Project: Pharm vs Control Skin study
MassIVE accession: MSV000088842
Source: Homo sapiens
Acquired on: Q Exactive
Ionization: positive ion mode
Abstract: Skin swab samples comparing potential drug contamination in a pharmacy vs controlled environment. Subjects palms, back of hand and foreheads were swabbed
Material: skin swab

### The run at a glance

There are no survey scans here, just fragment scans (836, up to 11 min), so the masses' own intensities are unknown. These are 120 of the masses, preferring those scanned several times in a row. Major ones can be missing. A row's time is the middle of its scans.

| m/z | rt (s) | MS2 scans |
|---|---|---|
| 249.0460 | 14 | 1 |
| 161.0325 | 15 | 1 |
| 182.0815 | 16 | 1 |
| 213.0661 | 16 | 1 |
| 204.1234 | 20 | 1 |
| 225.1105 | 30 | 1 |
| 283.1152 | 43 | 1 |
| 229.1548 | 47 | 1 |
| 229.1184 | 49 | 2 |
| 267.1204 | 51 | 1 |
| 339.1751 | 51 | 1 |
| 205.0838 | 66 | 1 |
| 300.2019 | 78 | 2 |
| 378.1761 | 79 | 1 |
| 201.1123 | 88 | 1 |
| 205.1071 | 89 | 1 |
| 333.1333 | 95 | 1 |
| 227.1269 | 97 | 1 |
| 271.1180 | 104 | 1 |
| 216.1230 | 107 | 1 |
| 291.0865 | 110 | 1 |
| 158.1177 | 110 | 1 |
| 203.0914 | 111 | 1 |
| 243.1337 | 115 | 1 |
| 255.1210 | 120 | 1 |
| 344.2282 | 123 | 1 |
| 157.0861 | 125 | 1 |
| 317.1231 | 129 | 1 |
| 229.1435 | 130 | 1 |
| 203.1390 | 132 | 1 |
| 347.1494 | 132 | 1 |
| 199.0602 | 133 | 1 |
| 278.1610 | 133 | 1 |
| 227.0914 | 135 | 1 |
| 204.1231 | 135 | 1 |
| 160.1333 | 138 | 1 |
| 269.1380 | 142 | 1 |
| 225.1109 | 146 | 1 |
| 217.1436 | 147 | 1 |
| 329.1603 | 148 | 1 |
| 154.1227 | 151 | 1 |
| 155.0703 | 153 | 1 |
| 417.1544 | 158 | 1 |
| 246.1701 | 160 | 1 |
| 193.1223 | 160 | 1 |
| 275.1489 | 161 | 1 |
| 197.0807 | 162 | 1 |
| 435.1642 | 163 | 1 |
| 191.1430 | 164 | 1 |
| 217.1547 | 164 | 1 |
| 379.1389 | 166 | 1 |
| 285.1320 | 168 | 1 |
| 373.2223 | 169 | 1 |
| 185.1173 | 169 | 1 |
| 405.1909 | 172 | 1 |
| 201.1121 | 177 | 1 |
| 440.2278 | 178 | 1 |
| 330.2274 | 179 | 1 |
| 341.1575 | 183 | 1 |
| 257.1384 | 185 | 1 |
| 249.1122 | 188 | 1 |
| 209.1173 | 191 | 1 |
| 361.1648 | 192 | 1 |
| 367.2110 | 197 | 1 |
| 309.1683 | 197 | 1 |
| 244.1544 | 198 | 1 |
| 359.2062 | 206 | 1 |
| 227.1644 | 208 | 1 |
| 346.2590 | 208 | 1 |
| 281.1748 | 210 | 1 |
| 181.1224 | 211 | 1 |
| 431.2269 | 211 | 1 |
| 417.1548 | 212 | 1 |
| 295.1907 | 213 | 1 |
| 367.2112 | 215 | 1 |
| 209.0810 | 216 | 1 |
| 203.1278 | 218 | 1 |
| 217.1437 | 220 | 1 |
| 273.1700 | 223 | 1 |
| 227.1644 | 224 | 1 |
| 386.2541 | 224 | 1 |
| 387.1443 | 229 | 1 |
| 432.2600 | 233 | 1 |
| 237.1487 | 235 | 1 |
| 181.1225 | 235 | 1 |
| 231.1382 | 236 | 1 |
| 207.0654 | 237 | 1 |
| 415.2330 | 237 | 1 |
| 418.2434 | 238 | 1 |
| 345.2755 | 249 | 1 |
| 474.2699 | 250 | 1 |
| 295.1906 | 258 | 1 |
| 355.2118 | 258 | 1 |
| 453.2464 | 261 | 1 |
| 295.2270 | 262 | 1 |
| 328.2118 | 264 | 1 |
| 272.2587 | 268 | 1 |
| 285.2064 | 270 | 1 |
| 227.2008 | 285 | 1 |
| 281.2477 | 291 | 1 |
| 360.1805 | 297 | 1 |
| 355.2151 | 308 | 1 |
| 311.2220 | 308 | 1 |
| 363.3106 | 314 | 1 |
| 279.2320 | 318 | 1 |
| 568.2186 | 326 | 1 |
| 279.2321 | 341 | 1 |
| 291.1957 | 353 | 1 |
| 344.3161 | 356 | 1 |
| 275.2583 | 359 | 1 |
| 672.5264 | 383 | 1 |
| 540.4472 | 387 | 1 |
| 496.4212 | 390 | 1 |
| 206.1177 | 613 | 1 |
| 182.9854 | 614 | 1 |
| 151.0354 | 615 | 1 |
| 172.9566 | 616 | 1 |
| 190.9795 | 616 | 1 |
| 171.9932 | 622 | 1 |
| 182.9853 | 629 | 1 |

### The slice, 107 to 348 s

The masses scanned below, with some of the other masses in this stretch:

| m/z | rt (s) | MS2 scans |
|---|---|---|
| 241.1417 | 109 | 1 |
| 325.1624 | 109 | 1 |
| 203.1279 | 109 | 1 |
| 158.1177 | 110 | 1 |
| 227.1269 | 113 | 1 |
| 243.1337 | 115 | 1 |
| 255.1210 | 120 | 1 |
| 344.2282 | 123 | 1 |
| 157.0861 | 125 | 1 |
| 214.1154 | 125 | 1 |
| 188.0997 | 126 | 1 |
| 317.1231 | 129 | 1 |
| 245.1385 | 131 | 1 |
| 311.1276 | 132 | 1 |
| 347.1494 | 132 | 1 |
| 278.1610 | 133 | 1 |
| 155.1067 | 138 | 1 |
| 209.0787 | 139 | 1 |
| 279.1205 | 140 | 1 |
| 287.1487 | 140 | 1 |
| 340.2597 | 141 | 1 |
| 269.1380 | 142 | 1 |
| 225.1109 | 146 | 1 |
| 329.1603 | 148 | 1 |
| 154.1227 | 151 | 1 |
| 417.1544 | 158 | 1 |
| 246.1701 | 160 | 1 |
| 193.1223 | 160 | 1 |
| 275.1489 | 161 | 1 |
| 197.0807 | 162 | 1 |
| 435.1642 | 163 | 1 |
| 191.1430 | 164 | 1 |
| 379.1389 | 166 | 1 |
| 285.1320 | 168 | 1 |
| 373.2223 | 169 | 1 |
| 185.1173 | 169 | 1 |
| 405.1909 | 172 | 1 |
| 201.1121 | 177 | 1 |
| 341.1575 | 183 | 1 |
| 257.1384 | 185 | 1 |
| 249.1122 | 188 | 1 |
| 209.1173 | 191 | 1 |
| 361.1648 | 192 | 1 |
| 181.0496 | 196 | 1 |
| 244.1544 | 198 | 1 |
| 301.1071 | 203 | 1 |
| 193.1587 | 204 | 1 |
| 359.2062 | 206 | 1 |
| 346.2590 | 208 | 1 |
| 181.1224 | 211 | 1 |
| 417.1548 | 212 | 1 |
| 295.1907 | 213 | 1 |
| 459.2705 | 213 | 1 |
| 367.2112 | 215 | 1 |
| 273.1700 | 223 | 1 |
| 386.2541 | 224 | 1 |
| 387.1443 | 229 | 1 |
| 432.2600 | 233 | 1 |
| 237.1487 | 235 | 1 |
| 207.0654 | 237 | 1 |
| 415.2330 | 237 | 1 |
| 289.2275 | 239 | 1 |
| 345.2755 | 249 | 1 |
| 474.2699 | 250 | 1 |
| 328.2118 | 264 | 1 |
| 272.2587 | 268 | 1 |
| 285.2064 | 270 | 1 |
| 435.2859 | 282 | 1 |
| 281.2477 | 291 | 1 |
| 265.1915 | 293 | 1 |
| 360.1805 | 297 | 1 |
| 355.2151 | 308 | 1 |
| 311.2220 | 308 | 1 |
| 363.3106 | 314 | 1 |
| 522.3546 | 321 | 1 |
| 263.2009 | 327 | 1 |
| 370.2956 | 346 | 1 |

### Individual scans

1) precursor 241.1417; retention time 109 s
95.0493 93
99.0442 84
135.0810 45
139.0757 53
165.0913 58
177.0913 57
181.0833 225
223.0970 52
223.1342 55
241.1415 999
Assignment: Tentative composition C11H22NaO4+. A better scan would help confirm this.
Peaks: 241.1415 C11H22NaO4+ (precursor); 181.0833 C8H14NaO3+; 139.0757 C8H11O2+; 135.0810 C9H11O+; 99.0442 C5H7O2+; 95.0493 C6H7O+

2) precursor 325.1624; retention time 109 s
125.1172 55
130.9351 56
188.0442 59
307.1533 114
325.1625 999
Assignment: Tentative composition C15H26NaO6+. A better scan would help confirm this.

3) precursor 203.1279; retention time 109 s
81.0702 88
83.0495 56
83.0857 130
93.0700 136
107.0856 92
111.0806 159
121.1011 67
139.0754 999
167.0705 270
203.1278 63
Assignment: Tentatively Sebacic acid, O=C(O)CCCCCCCCC(=O)O or a related isomer (C10H18O4, [M+H]+).
Peaks: 203.1278 C10H19O4+ (precursor); 139.0754 C8H11O2+; 121.1011 C9H13+; 111.0806 C7H11O+; 107.0856 C8H11+; 93.0700 C7H9+; 83.0857 C6H11+; 83.0495 C5H7O+; 81.0702 C6H9+
Structure candidates for C10H18O4 [M+H]+, most likely first: Sebacic acid, O=C(O)CCCCCCCCC(=O)O, p=0.44; not listed, p=0.56

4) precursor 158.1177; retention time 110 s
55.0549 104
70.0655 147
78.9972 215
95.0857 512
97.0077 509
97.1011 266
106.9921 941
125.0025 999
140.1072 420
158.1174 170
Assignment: The ion is C8H16NO2+. Much of the strong signal is not assigned to this ion.

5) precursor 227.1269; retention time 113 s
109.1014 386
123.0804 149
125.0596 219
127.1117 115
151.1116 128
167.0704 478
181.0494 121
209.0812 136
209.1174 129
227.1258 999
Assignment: Precursor loses H2O to 209.1174. Fragments with one fitting formula: 167.0704 C9H11O3+, 151.1116 C10H15O+, 127.1117 C8H15O+, 125.0596 C7H9O2+, 123.0804 C8H11O+, 109.1014 C8H13+.

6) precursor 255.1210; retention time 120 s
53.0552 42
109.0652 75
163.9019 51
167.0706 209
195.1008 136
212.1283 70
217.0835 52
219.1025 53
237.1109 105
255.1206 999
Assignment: Precursor loses H2O to 237.1109, C2H4O2 to 195.1008. Fragments with one fitting formula: 167.0706 C9H11O3+.

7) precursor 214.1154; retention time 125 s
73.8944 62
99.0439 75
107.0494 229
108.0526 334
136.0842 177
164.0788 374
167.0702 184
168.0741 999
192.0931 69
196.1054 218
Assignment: The ion is C11H17O4+. The selected precursor is its M+1 isotope peak.

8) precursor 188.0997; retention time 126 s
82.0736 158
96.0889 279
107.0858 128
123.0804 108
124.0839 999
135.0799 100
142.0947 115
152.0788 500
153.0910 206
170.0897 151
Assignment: The ion is C9H15O4+. The selected precursor is its M+1 isotope peak.

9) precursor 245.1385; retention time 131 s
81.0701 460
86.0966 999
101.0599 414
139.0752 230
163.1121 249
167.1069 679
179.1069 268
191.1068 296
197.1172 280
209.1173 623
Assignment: Precursor loses 2 H2O to 209.1173, 3 H2O to 191.1068. Fragments with one fitting formula: 167.1069 C10H15O2+, 101.0599 C5H9O2+, 86.0966 C5H12N+, 81.0701 C6H9+. Commonly read as 86.0966 (leucine or isoleucine immonium), though other structures fit.

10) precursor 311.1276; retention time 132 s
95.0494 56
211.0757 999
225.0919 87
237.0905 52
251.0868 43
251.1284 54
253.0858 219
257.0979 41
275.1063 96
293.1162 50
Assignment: C19H19O4+; most likely C19H18O4 as [M+H]+. No structure assigned.
Peaks: 275.1063 C19H15O2+; 253.0858 C16H13O3+; 237.0905 C16H13O2+; 225.0919 C15H13O2+; 211.0757 C14H11O2+; 95.0494 C6H7O+
Structure candidates for C19H18O4 [M+H]+, most likely first: O=C1CCc2ccc(O)c(c2)-c2cc(ccc2O)CCC(=O)C1 (in silico), p=0.11; O=C1C=CC(O)Cc2ccc(O)c(c2)-c2cc(ccc2O)CC1, p=0.06; not listed, p=0.83

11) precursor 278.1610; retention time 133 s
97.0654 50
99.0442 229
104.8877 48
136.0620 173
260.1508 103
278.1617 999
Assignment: Precursor loses H2O to 260.1508. Candidate ion formulas, none certain: C13H20N5O2+ 0.84. Top candidate: [M+H]+ of C13H19N5O2. Assuming C13H20N5O2+: assigned ions: 260.1508 C13H18N5O+, 136.0620 C5H6N5+, 99.0442 C5H7O2+, 97.0654 C6H9O+.

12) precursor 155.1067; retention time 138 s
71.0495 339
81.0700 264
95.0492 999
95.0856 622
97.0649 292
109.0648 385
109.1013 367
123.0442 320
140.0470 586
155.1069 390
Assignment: C9H15O2+; most likely C9H14O2 as [M+H]+. No structure assigned.
Peaks: 155.1069 C9H15O2+ (precursor); 109.1013 C8H13+; 109.0648 C7H9O+; 97.0649 C6H9O+; 95.0856 C7H11+; 95.0492 C6H7O+; 81.0700 C6H9+; 71.0495 C4H7O+

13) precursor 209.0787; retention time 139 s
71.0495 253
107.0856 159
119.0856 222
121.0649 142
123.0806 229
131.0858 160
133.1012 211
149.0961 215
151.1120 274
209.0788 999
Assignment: C9H14NaO4+; most likely C9H14O4 as [M+Na]+. No structure assigned. Another ion of the same compound would help confirm this.
Peaks: 209.0788 C9H14NaO4+ (precursor); 123.0806 C8H11O+; 121.0649 C8H9O+; 107.0856 C8H11+; 71.0495 C4H7O+

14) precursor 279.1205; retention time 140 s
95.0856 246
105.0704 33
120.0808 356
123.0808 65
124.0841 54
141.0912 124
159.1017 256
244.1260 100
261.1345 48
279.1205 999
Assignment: Fragments with one fitting formula: 159.1017 C8H15O3+, 141.0912 C8H13O2+, 123.0808 C8H11O+, 120.0808 C8H10N+, 105.0704 C8H9+, 95.0856 C7H11+. Commonly read as 120.0808 (phenylalanine immonium), though other structures fit.

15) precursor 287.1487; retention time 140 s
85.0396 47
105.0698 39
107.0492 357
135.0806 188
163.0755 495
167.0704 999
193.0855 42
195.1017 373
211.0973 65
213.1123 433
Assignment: [M+H]+ of C14H22O6; best candidate, uncertain: COc1cc(CCCO)cc(OC)c1OC(CO)CO.
Peaks: 213.1123 C11H17O4+; 211.0973 C11H15O4+; 195.1017 C11H15O3+; 193.0855 C11H13O3+; 167.0704 C9H11O3+; 135.0806 C9H11O+; 107.0492 C7H7O+
Structure candidates for C14H22O6 [M+H]+, most likely first: COc1cc(CCCO)cc(OC)c1OC(CO)CO, p=0.68; not listed, p=0.32

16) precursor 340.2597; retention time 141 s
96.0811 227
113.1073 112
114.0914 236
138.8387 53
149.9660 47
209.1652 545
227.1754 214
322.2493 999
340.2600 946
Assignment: [M+H]+ of C18H33N3O3, probably O=C1CCCCCNC(=O)CCCCCNC(=O)CCCCCN1.
Peaks: 340.2600 C18H34N3O3+ (precursor); 322.2493 C18H32N3O2+; 227.1754 C12H23N2O2+; 209.1652 C12H21N2O+; 114.0914 C6H12NO+; 113.1073 C6H13N2+; 96.0811 C6H10N+
Structure candidates for C18H33N3O3 [M+H]+, most likely first: O=C1CCCCCNC(=O)CCCCCNC(=O)CCCCCN1, p=0.74; not listed, p=0.26

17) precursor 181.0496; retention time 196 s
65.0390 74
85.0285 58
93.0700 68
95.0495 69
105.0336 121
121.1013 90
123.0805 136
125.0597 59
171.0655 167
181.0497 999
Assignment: The ion is C9H9O4+.
Peaks: 181.0497 C9H9O4+ (precursor); 125.0597 C7H9O2+; 105.0336 C7H5O+; 95.0495 C6H7O+; 93.0700 C7H9+; 85.0285 C4H5O2+; 65.0390 C5H5+

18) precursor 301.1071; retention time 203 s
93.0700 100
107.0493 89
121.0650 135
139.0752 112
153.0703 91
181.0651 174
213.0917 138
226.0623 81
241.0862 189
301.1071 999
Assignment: Tentatively COc1cc(C=Cc2cc(C=O)c(O)c(OC)c2)ccc1O or a related isomer (C17H16O5, [M+H]+).
Peaks: 301.1071 C17H17O5+ (precursor); 241.0862 C15H13O3+; 226.0623 C14H10O3+•; 213.0917 C14H13O2+; 181.0651 C13H9O+; 153.0703 C12H9+; 139.0752 C8H11O2+; 121.0650 C8H9O+; 107.0493 C7H7O+; 93.0700 C7H9+
Structure candidates for C17H16O5 [M+H]+, most likely first: COc1cc(C=Cc2cc(C=O)c(O)c(OC)c2)ccc1O, p=0.18; not listed, p=0.82

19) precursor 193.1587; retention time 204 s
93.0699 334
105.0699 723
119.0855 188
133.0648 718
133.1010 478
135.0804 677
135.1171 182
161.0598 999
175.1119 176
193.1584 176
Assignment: The ion is C13H21O+.
Peaks: 193.1584 C13H21O+ (precursor); 135.1171 C10H15+; 135.0804 C9H11O+; 133.1010 C10H13+; 119.0855 C9H11+; 105.0699 C8H9+; 93.0699 C7H9+

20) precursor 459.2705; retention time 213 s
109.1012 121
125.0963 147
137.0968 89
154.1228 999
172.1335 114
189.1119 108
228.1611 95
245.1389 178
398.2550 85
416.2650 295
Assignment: C22H39N2O8+; most likely C22H38N2O8 as [M+H]+. No structure assigned.
Peaks: 416.2650 C21H38NO7+; 398.2550 C21H36NO6+; 245.1389 C12H21O5+; 189.1119 C9H17O4+; 172.1335 C9H18NO2+; 154.1228 C9H16NO+; 137.0968 C9H13O+; 125.0963 C8H13O+; 109.1012 C8H13+

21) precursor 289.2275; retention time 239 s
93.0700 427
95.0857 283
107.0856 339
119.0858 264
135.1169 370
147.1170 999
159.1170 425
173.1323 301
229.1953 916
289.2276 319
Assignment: The ion is C18H29N2O+.
Peaks: 289.2276 C18H29N2O+ (precursor); 229.1953 C17H25+; 173.1323 C13H17+; 159.1170 C12H15+; 147.1170 C11H15+; 135.1169 C10H15+; 119.0858 C9H11+; 107.0856 C8H11+; 95.0857 C7H11+; 93.0700 C7H9+

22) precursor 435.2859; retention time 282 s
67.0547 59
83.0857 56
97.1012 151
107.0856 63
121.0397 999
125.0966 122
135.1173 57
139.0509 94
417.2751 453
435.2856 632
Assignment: Precursor ion composition C24H39N2O5+; no structure assigned.
Peaks: 435.2856 C24H39N2O5+ (precursor); 417.2751 C24H37N2O4+; 139.0509 C6H7N2O2+; 135.1173 C10H15+; 125.0966 C8H13O+; 121.0397 C6H5N2O+; 107.0856 C8H11+; 97.1012 C7H13+; 83.0857 C6H11+; 67.0547 C5H7+

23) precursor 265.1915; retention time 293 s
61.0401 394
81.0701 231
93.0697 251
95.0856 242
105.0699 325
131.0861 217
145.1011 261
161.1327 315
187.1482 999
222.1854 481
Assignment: The ion is best explained as C15H25N2O2+.
Peaks: 222.1854 C14H24NO+; 187.1482 C14H19+; 161.1327 C12H17+; 145.1011 C11H13+; 131.0861 C10H11+; 105.0699 C8H9+; 95.0856 C7H11+; 93.0697 C7H9+; 81.0701 C6H9+

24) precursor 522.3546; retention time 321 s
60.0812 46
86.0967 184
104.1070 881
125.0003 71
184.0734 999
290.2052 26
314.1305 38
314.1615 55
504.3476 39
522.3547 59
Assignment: [M+H]+ of LPC 18:1, C26H52NO7P (rule-based lipid annotation).
Peaks: 522.3547 C26H53NO7P+ (precursor); 184.0734 C5H15NO4P+; 125.0003 C2H6O4P+; 104.1070 C5H14NO+; 86.0967 C5H12N+; 60.0812 C3H10N+

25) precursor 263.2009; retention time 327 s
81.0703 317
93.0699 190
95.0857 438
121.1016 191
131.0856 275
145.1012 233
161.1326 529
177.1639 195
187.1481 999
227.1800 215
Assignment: The ion is C17H27O2+.
Peaks: 227.1800 C17H23+; 187.1481 C14H19+; 177.1639 C13H21+; 161.1326 C12H17+; 145.1012 C11H13+; 131.0856 C10H11+; 121.1016 C9H13+; 95.0857 C7H11+; 93.0699 C7H9+; 81.0703 C6H9+

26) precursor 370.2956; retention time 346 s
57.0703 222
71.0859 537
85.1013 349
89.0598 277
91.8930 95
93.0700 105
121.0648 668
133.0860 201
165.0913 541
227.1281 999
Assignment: C21H40NO4+; most likely C21H36O4 as [M+NH4]+. No structure assigned.
Peaks: 227.1281 C12H19O4+; 165.0913 C10H13O2+; 121.0648 C8H9O+; 93.0700 C7H9+; 85.1013 C6H13+; 71.0859 C5H11+; 57.0703 C4H9+

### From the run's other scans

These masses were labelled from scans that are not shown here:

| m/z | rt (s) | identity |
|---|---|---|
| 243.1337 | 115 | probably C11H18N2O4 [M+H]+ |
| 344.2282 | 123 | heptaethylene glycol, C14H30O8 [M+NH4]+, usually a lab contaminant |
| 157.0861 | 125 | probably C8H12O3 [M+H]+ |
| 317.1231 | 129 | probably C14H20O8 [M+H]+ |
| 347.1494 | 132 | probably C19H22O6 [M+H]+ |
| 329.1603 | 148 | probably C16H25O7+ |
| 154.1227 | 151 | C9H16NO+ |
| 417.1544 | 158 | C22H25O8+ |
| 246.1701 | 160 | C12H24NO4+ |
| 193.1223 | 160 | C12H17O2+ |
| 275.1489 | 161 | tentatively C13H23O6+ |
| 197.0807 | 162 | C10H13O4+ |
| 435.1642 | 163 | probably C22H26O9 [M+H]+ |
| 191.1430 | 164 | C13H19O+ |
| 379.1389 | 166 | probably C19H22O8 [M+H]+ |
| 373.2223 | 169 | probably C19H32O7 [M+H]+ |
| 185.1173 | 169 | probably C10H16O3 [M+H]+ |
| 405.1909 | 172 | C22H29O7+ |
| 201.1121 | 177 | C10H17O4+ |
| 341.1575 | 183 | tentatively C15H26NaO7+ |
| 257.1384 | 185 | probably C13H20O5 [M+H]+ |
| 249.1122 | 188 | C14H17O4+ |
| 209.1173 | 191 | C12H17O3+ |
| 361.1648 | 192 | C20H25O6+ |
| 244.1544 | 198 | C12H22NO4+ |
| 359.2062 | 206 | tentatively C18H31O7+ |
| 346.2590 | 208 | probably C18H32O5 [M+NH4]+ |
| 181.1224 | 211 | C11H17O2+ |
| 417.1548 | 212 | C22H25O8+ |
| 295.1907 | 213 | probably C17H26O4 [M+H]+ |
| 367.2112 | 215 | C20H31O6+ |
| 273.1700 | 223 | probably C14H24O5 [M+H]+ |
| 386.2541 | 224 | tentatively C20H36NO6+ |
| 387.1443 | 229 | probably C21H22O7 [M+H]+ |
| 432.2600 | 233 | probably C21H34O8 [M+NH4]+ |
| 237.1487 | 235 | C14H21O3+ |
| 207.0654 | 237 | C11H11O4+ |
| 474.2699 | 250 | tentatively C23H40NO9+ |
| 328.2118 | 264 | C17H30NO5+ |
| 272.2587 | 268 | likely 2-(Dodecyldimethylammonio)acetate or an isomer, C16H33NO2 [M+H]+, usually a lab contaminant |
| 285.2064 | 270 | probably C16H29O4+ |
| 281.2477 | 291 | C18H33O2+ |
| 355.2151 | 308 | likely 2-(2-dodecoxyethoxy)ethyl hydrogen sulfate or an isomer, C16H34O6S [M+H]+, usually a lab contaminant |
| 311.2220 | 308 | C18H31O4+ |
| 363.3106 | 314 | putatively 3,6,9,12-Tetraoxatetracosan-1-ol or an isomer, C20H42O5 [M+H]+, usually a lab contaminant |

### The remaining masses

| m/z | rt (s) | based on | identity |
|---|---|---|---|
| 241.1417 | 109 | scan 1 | tentatively C11H22NaO4+ |
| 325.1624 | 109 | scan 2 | tentatively C15H26NaO6+ |
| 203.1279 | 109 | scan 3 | tentatively Sebacic acid or an isomer, C10H18O4 [M+H]+ |
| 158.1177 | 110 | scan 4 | probably C8H16NO2+ (the spectrum may be mixed) |
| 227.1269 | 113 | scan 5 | unknown |
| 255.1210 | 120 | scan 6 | unknown |
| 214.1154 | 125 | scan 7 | perhaps an isotope peak of C11H17O4+ |
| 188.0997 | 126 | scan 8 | perhaps an isotope peak of C9H15O4+ |
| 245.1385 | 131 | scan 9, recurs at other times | unknown (perhaps background, or a peak's tail) |
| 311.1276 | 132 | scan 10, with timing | probably [M+H-2H2O]+ of the molecule that gives 347.1494 (C19H22O6) |
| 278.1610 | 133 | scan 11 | unknown |
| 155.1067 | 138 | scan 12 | probably C9H14O2 [M+H]+ |
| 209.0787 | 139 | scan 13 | probably C9H14O4 [M+Na]+ |
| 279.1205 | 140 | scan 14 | unknown |
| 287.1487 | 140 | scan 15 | tentatively COc1cc(CCCO)cc(OC)c1OC(CO)CO, C14H22O6 [M+H]+ |
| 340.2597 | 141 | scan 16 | likely O=C1CCCCCNC(=O)CCCCCNC(=O)CCCCCN1, C18H33N3O3 [M+H]+, usually a lab contaminant |
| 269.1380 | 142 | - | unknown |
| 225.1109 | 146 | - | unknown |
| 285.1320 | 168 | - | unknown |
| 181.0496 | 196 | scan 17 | C9H9O4+ |
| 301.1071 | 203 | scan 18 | tentatively COc1cc(C=Cc2cc(C=O)c(O)c(OC)c2)ccc1O or an isomer, C17H16O5 [M+H]+ |
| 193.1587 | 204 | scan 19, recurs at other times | C13H21O+ (perhaps background, or a peak's tail) |
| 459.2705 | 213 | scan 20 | probably C22H38N2O8 [M+H]+ |
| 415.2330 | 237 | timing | probably [M+H]+ of the molecule that gives 432.2600 (C21H34O8) |
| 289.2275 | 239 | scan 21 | C18H29N2O+ |
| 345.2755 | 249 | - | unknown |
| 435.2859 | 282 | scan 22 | C24H39N2O5+ |
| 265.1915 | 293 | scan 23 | C15H25N2O2+ |
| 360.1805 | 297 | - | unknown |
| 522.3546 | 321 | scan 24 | LPC 18:1, C26H52NO7P [M+H]+ |
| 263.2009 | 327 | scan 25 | C17H27O2+ |
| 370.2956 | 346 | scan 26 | probably C21H36O4 [M+NH4]+ |

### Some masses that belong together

- At 132 s, 2 masses probably come from one molecule, C19H22O6: 347.1494 [M+H]+ and 311.1276 [M+H-2H2O]+.
- At 233 s, 2 masses probably come from one molecule, C21H34O8: 432.2600 [M+NH4]+ and 415.2330 [M+H]+.